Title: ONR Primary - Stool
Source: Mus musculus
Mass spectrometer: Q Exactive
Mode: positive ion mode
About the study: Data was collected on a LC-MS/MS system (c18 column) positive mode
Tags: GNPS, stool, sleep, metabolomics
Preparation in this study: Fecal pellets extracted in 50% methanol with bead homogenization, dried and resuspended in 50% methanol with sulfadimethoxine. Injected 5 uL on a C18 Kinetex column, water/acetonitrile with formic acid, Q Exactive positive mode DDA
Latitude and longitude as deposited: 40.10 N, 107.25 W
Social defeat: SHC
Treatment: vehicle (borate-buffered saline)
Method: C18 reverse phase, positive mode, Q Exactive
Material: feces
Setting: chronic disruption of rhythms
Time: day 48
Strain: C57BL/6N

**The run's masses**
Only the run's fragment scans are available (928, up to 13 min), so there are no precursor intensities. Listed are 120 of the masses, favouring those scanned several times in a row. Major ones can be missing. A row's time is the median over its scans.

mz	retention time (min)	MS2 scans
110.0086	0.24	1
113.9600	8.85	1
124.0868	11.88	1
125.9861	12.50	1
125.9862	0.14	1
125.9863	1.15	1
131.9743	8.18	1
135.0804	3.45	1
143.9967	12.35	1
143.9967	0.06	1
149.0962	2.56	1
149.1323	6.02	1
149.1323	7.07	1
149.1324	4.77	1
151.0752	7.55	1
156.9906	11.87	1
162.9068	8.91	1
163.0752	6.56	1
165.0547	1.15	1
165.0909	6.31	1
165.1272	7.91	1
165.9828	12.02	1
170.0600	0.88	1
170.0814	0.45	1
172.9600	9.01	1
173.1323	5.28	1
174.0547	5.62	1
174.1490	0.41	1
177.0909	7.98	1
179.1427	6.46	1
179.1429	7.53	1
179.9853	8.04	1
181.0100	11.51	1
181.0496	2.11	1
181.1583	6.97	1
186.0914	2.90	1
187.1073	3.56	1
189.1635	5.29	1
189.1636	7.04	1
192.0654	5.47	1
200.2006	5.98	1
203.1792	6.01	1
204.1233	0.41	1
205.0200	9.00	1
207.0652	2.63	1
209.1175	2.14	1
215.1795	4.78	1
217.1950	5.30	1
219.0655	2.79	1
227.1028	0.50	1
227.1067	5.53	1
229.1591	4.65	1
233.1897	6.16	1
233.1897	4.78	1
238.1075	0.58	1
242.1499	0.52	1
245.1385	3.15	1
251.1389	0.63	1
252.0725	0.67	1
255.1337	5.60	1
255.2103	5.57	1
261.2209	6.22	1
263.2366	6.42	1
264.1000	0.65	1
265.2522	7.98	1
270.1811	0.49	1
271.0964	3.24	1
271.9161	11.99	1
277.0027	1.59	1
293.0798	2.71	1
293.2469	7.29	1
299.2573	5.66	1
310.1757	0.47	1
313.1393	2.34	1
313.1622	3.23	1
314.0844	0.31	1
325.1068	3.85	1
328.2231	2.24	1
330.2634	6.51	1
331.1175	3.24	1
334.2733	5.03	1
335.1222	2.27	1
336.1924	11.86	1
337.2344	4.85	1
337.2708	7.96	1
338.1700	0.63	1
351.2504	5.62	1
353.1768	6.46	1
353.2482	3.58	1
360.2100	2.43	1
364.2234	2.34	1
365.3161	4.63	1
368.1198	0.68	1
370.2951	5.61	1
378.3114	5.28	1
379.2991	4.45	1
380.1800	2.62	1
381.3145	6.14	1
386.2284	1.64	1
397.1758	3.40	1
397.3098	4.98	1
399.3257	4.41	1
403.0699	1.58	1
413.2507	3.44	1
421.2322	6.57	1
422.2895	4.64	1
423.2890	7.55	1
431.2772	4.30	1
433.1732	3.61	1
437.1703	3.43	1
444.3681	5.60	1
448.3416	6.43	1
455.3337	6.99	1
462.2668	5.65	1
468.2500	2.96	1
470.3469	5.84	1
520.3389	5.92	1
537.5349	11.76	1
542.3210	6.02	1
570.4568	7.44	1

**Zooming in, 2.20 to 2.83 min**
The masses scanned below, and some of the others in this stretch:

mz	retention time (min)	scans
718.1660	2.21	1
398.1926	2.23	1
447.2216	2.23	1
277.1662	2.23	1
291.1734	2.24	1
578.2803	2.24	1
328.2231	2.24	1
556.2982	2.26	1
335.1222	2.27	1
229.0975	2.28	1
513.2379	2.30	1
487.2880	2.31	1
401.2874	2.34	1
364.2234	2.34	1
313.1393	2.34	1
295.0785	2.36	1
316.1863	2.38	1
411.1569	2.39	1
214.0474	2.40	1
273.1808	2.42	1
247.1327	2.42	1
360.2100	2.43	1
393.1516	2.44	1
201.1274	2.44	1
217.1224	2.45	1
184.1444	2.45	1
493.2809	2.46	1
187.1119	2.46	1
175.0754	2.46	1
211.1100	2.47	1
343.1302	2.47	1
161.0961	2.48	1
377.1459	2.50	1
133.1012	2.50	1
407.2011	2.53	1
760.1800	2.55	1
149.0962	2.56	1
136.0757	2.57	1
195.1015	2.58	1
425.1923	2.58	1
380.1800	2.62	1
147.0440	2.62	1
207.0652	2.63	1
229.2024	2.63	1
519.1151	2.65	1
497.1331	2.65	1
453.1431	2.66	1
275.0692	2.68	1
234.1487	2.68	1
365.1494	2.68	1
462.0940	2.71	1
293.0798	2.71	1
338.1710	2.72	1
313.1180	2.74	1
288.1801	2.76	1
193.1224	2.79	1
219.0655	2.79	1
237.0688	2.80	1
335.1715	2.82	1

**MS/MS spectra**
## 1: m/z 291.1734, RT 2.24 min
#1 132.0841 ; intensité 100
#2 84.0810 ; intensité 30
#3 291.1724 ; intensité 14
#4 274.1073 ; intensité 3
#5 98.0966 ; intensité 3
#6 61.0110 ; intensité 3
Fragments: 132.0841 C6H14NS+, 84.0810 C5H10N+. Likely formula C13H26N2O3S ([M+H]+, ion C13H27N2O3S+). Confidence 1.00.

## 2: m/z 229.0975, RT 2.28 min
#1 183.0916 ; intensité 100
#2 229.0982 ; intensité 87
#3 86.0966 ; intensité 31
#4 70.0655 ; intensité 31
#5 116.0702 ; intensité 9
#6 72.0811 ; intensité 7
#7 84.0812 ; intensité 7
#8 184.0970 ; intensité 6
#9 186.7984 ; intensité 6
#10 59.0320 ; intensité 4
Assigned ions: 183.0916 C12H11N2+, 70.0655 C4H8N+. Ion formula probably C13H13N2O2+. Confidence 0.76.
Possible structures for C13H12N2O2 [M+H]+ (probability): 0.32 CC1=NC(C(=O)O)Cc2c1[nH]c1ccccc21; 0.68 other

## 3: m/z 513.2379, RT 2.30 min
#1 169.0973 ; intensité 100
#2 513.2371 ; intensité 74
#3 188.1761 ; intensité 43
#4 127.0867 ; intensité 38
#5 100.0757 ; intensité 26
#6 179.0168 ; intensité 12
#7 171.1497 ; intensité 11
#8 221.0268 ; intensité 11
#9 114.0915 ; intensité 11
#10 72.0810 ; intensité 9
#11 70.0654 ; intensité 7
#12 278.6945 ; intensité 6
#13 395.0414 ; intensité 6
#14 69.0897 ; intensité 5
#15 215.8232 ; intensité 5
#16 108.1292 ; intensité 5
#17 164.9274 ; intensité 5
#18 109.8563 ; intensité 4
Small ions: 171.1497 C9H19N2O+, 169.0973 C8H13N2O2+, 127.0867 C6H11N2O+, 114.0915 C6H12NO+, 100.0757 C5H10NO+.

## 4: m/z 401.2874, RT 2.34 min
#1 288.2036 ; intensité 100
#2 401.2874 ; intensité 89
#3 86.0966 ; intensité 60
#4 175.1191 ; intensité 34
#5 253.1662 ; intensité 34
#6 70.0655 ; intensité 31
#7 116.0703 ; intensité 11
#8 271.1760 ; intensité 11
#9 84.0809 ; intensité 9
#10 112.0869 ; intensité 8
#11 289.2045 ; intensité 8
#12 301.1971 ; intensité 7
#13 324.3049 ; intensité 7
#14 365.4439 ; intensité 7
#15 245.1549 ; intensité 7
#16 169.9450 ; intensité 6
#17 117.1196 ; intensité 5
Assigned ions: 288.2036 C12H26N5O3+, 86.0966 C5H12N+. isoleucylleucylarginine, CCC(C)C(N)C(=O)NC(CC(C)C)C(=O)NC(CCCN=C(N)N)C(=O)O or a close isomer (C18H36N6O4, [M+H]+). Confidence 0.91. Likely class: Polypeptides.

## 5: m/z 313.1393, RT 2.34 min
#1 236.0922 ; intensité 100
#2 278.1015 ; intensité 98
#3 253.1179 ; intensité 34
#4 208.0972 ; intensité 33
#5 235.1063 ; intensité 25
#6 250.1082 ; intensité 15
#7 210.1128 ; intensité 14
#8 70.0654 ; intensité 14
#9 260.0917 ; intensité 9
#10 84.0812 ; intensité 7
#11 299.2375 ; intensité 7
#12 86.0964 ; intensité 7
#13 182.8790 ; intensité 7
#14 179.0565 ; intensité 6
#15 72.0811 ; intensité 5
Peaks explained: 278.1015 C14H16NO5+, 236.0922 C12H14NO4+. The ion is C14H21N2O6+. Confidence 0.99.

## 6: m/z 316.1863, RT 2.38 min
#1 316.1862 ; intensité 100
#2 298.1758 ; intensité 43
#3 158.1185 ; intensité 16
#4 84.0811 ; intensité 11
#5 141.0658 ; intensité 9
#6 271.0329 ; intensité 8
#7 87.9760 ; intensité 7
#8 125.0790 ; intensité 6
Assigned product ions: 298.1758 C14H24N3O4+, 158.1185 C8H16NO2+, 141.0658 C6H9N2O2+, 84.0811 C5H10N+. Ion formula probably C14H26N3O5+. Confidence 0.85.

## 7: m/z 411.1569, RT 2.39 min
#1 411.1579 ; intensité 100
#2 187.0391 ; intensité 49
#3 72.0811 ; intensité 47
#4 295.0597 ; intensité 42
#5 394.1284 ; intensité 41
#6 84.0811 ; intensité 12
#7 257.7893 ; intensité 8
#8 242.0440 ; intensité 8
Small ions: 84.0811 C5H10N+, 72.0811 C4H10N+. Possible markers: 84.0811 (lysine or pipecolate immonium).

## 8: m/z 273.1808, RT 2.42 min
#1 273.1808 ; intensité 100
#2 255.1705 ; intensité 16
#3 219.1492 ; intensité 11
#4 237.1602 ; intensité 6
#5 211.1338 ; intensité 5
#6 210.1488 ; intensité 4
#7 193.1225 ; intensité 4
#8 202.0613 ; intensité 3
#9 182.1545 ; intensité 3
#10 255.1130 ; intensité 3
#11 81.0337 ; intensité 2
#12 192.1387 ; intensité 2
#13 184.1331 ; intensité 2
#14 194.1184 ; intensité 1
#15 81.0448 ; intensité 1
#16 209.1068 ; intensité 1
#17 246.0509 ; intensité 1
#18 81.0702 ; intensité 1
Peaks explained: 255.1705 C13H23N2O3+, 237.1602 C13H21N2O2+, 219.1492 C13H19N2O+, 211.1338 C12H19O3+. Likely formula C13H24N2O4 ([M+H]+, ion C13H25N2O4+). Confidence 0.89.

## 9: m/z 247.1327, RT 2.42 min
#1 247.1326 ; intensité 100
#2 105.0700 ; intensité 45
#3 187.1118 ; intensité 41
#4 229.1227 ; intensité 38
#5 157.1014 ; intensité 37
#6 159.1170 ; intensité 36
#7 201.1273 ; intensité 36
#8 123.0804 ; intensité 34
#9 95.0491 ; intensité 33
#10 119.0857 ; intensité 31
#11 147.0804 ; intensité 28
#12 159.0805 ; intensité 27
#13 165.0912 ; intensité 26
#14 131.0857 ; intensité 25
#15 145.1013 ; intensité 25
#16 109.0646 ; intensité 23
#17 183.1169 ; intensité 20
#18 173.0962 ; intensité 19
Assigned product ions: 187.1118 C13H15O+, 105.0700 C8H9+. The ion is C15H19O3+. Confidence 1.00.

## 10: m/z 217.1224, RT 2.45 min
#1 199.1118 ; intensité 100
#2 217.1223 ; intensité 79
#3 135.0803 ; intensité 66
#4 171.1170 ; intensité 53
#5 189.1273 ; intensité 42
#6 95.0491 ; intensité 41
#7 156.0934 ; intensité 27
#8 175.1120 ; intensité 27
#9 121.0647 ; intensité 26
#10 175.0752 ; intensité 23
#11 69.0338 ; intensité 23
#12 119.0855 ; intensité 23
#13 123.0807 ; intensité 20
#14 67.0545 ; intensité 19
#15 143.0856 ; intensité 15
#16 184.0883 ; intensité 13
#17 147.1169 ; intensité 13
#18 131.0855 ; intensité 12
Peaks explained: 199.1118 C14H15O+, 189.1273 C13H17O+, 175.1120 C12H15O+, 171.1170 C13H15+, 135.0803 C9H11O+, 95.0491 C6H7O+. The ion is C14H17O2+. Confidence 1.00.

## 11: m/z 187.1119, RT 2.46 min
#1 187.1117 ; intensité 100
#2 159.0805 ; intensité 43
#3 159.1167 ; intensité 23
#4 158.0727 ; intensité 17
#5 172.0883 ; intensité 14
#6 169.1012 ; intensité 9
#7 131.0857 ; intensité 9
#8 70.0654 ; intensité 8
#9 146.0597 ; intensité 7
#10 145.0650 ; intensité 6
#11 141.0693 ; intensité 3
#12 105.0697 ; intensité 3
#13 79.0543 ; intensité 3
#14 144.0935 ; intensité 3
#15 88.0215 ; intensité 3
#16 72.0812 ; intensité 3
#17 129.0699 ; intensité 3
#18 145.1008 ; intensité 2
Fragment formulas: 169.1012 C13H13+, 159.1167 C12H15+, 159.0805 C11H11O+, 131.0857 C10H11+. The ion is best explained as C13H15O+.

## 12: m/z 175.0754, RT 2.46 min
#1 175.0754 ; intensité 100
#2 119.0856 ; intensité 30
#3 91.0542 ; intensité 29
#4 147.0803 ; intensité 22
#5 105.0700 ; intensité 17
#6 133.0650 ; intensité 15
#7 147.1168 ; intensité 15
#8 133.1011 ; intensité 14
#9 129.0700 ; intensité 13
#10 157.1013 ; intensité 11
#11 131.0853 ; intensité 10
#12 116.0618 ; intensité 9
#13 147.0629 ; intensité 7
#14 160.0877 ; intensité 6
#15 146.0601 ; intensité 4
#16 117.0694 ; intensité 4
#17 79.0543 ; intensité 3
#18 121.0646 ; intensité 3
Peaks explained: 147.0803 C10H11O+, 119.0856 C9H11+, 105.0700 C8H9+, 91.0542 C7H7+. The ion is C11H11O2+. Confidence 0.99.

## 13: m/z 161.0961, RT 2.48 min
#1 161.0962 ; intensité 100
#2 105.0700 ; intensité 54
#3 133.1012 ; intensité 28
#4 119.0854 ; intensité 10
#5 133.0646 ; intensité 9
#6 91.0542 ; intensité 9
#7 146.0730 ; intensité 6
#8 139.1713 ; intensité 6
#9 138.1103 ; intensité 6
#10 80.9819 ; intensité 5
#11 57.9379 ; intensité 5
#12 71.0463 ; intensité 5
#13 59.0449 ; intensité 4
Fragments: 133.1012 C10H13+, 133.0646 C9H9O+, 119.0854 C9H11+, 105.0700 C8H9+, 91.0542 C7H7+. The ion is C11H13O+. Confidence 1.00.

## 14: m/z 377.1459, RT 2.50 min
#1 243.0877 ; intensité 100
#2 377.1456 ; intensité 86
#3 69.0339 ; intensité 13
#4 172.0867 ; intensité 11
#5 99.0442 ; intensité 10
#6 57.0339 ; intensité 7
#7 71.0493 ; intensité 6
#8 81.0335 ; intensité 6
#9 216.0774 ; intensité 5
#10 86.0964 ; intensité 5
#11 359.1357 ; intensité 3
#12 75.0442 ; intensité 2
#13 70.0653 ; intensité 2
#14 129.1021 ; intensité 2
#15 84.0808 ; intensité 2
Assigned product ions: 243.0877 C12H11N4O2+, 172.0867 C10H10N3+, 99.0442 C5H7O2+, 71.0493 C4H7O+, 69.0339 C4H5O+, 57.0339 C3H5O+. Putatively Riboflavin (C17H20N4O6, [M+H]+): Cc1cc2nc3c(O)nc(=O)nc-3n(CC(O)C(O)C(O)CO)c2cc1C

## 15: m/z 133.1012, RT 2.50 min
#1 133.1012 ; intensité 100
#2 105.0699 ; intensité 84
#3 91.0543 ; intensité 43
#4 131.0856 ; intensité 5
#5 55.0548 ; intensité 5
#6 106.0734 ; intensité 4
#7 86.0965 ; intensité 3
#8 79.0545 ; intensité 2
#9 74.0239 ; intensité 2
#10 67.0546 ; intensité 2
The ion is C10H13+. Confidence 1.00.

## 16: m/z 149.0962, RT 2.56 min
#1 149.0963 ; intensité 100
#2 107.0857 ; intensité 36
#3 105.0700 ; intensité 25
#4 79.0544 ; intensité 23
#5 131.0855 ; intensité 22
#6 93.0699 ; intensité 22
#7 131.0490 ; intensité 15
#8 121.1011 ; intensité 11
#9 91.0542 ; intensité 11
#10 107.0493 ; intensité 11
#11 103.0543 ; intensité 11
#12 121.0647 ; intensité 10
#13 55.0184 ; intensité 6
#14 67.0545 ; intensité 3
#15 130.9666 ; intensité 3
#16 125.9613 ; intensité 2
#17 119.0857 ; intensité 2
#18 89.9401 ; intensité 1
Peaks explained: 131.0855 C10H11+, 107.0857 C8H11+, 105.0700 C8H9+, 79.0544 C6H7+. The ion is C10H13O+. Confidence 1.00.

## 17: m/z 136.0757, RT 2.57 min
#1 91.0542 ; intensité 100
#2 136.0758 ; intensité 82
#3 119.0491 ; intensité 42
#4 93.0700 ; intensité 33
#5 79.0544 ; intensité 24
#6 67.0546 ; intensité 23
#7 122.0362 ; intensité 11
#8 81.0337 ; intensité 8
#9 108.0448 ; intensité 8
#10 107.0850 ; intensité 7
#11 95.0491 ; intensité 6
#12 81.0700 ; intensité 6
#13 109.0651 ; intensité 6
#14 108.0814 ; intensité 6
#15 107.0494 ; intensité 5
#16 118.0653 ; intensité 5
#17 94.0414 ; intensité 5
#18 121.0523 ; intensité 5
Fragment formulas: 119.0491 C8H7O+, 93.0700 C7H9+, 91.0542 C7H7+, 79.0544 C6H7+. The ion is C8H10NO+. Confidence 1.00.

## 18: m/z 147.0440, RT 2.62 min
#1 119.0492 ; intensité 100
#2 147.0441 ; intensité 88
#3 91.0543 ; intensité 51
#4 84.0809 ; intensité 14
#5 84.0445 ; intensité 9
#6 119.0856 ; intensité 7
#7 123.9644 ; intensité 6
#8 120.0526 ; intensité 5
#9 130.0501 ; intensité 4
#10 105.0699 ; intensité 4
Assigned product ions: 119.0492 C8H7O+, 91.0543 C7H7+. Precursor ion composition C9H7O2+; no structure assigned.

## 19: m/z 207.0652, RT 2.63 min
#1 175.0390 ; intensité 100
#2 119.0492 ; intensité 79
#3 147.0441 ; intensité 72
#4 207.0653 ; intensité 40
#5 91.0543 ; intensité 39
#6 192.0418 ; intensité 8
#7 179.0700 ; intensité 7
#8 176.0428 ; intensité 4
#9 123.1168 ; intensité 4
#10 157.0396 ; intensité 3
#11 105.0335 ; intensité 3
Assigned ions: 175.0390 C10H7O3+, 147.0441 C9H7O2+, 119.0492 C8H7O+. The ion is C11H11O4+. Confidence 1.00. Likely class: Cinnamic acids and derivatives.

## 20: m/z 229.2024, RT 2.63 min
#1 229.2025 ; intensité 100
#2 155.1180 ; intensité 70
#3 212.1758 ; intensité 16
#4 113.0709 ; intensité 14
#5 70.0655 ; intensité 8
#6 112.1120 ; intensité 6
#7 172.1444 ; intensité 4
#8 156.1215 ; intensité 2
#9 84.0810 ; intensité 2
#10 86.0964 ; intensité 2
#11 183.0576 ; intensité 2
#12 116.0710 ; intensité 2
Assigned product ions: 212.1758 C11H22N3O+, 155.1180 C8H15N2O+, 113.0709 C5H9N2O+, 70.0655 C4H8N+. Likely formula C11H24N4O ([M+H]+, ion C11H25N4O+). Confidence 0.92.
Possible structures for C11H24N4O [M+H]+ (probability): 0.15 NCCCNCCCCN1CCCNC1=O (in silico); 0.03 N-(3-aminopropyl)-N'-(3-isocyanatopropyl)butane-1,4-diamine, NCCCNCCCCNCCCN=C=O; 0.82 other

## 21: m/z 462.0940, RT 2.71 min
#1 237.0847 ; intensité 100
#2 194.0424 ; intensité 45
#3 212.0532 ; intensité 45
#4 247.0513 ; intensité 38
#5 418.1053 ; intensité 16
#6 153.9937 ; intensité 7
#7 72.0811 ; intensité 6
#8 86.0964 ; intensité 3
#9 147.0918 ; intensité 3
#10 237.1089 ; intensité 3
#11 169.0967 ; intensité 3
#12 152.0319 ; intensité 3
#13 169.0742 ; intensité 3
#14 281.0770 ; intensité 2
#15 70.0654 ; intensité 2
Formula candidates: C13H25N3O11PS+ 0.40. Precursor loses CO2 to 418.1053. Small ions: 72.0811 C4H10N+.

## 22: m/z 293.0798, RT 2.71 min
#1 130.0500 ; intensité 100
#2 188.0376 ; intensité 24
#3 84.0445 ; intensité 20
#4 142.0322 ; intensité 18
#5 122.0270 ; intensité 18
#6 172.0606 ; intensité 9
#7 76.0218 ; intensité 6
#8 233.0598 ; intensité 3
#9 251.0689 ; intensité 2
Peaks explained: 188.0376 C7H10NO3S+, 130.0500 C5H8NO3+, 84.0445 C4H6NO+. Likely formula C10H16N2O6S ([M+H]+, ion C10H17N2O6S+). Confidence 1.00.
Possible structures for C10H16N2O6S [M+H]+ (probability): 0.21 CC(=O)NC(CCC(=O)NC(CS)C(=O)O)C(=O)O (in silico); 0.79 other

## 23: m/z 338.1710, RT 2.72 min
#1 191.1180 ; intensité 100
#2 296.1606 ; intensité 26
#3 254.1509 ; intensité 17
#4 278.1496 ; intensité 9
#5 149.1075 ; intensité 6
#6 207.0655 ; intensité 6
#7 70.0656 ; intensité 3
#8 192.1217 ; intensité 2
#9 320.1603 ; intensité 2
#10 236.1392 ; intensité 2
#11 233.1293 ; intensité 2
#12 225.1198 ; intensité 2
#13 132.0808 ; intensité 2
Assigned product ions: 296.1606 C14H22N3O4+, 278.1496 C14H20N3O3+, 254.1509 C12H20N3O3+, 191.1180 C11H15N2O+. The ion is C16H24N3O5+. Confidence 0.94. Likely class: Carboxylic acids and derivatives.

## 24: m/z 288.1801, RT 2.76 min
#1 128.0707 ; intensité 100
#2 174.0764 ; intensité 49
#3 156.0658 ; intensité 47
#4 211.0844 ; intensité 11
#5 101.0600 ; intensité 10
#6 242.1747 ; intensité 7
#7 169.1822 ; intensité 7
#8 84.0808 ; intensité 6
Peaks explained: 174.0764 C7H12NO4+, 156.0658 C7H10NO3+, 128.0707 C6H10NO2+. Likely formula C14H25NO5 ([M+H]+, ion C14H26NO5+). Confidence 0.90.

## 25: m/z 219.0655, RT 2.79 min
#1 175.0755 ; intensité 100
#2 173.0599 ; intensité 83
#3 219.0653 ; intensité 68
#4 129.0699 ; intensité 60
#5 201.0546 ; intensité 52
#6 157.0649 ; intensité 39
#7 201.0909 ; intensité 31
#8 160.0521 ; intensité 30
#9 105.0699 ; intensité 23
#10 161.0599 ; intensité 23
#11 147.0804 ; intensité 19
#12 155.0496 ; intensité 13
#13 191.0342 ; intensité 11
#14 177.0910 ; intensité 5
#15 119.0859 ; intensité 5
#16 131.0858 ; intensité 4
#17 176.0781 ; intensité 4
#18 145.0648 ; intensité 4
Assigned ions: 175.0755 C11H11O2+, 173.0599 C11H9O2+, 129.0699 C10H9+. Likely formula C12H10O4 ([M+H]+, ion C12H11O4+). Confidence 0.72.

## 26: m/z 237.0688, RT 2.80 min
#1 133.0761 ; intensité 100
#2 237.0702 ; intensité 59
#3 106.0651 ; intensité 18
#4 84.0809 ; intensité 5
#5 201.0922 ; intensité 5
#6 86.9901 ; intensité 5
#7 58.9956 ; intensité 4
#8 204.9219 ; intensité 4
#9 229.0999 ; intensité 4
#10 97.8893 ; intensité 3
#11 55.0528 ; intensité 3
The ion is C11H13N2O2S+. Confidence 0.97.

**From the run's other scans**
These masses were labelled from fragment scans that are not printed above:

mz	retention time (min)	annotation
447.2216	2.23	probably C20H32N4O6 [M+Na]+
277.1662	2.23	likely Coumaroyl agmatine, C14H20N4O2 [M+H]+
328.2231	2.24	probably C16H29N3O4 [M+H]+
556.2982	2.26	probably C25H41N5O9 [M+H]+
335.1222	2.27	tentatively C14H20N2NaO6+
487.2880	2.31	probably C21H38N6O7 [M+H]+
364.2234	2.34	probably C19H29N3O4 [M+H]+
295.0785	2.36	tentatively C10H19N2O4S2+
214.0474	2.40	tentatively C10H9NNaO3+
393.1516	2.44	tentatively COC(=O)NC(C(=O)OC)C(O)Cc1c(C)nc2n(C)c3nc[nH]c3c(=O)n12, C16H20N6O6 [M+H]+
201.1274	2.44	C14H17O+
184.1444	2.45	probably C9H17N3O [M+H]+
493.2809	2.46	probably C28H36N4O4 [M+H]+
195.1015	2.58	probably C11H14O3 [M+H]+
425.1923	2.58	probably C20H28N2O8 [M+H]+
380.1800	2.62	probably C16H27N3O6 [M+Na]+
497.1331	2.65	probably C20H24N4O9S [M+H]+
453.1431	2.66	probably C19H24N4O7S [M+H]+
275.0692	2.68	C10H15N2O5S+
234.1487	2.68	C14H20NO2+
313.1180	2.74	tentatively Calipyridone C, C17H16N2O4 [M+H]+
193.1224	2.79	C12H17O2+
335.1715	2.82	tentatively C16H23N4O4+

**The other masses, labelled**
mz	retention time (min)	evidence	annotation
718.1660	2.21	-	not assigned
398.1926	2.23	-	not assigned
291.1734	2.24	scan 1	probably C13H26N2O3S [M+H]+
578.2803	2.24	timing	probably [M+Na]+ of the molecule that gives 556.2982 (C25H41N5O9)
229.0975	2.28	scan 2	tentatively C13H13N2O2+
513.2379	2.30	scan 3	not assigned
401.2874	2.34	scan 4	isoleucylleucylarginine or an isomer, C18H36N6O4 [M+H]+
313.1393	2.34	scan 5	C14H21N2O6+
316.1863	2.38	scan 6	tentatively C14H26N3O5+
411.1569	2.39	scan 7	not assigned
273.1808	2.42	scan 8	probably C13H24N2O4 [M+H]+
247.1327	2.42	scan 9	C15H19O3+
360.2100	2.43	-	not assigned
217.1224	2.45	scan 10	C14H17O2+
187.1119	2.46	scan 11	C13H15O+
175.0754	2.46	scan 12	C11H11O2+
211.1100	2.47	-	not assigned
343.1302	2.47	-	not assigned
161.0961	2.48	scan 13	C11H13O+
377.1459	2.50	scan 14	putatively Riboflavin, C17H20N4O6 [M+H]+
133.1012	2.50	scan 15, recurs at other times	C10H13+ (perhaps background, or a peak's tail)
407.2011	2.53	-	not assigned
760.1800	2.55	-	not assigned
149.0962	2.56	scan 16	C10H13O+
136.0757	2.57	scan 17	C8H10NO+
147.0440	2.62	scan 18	C9H7O2+
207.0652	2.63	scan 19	C11H11O4+
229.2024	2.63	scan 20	probably C11H24N4O [M+H]+
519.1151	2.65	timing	probably [M+Na]+ of the molecule that gives 497.1331 (C20H24N4O9S)
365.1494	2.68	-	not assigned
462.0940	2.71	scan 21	not assigned
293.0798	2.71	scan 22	probably C10H16N2O6S [M+H]+
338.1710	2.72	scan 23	C16H24N3O5+
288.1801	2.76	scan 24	probably C14H25NO5 [M+H]+
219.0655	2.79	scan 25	probably C12H10O4 [M+H]+
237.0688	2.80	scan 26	C11H13N2O2S+

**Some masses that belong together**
- At 2.26 min, 2 masses probably come from one molecule, C25H41N5O9: 556.2982 [M+H]+ and 578.2803 [M+Na]+.
- At 2.65 min, 2 masses probably come from one molecule, C20H24N4O9S: 497.1331 [M+H]+ and 519.1151 [M+Na]+.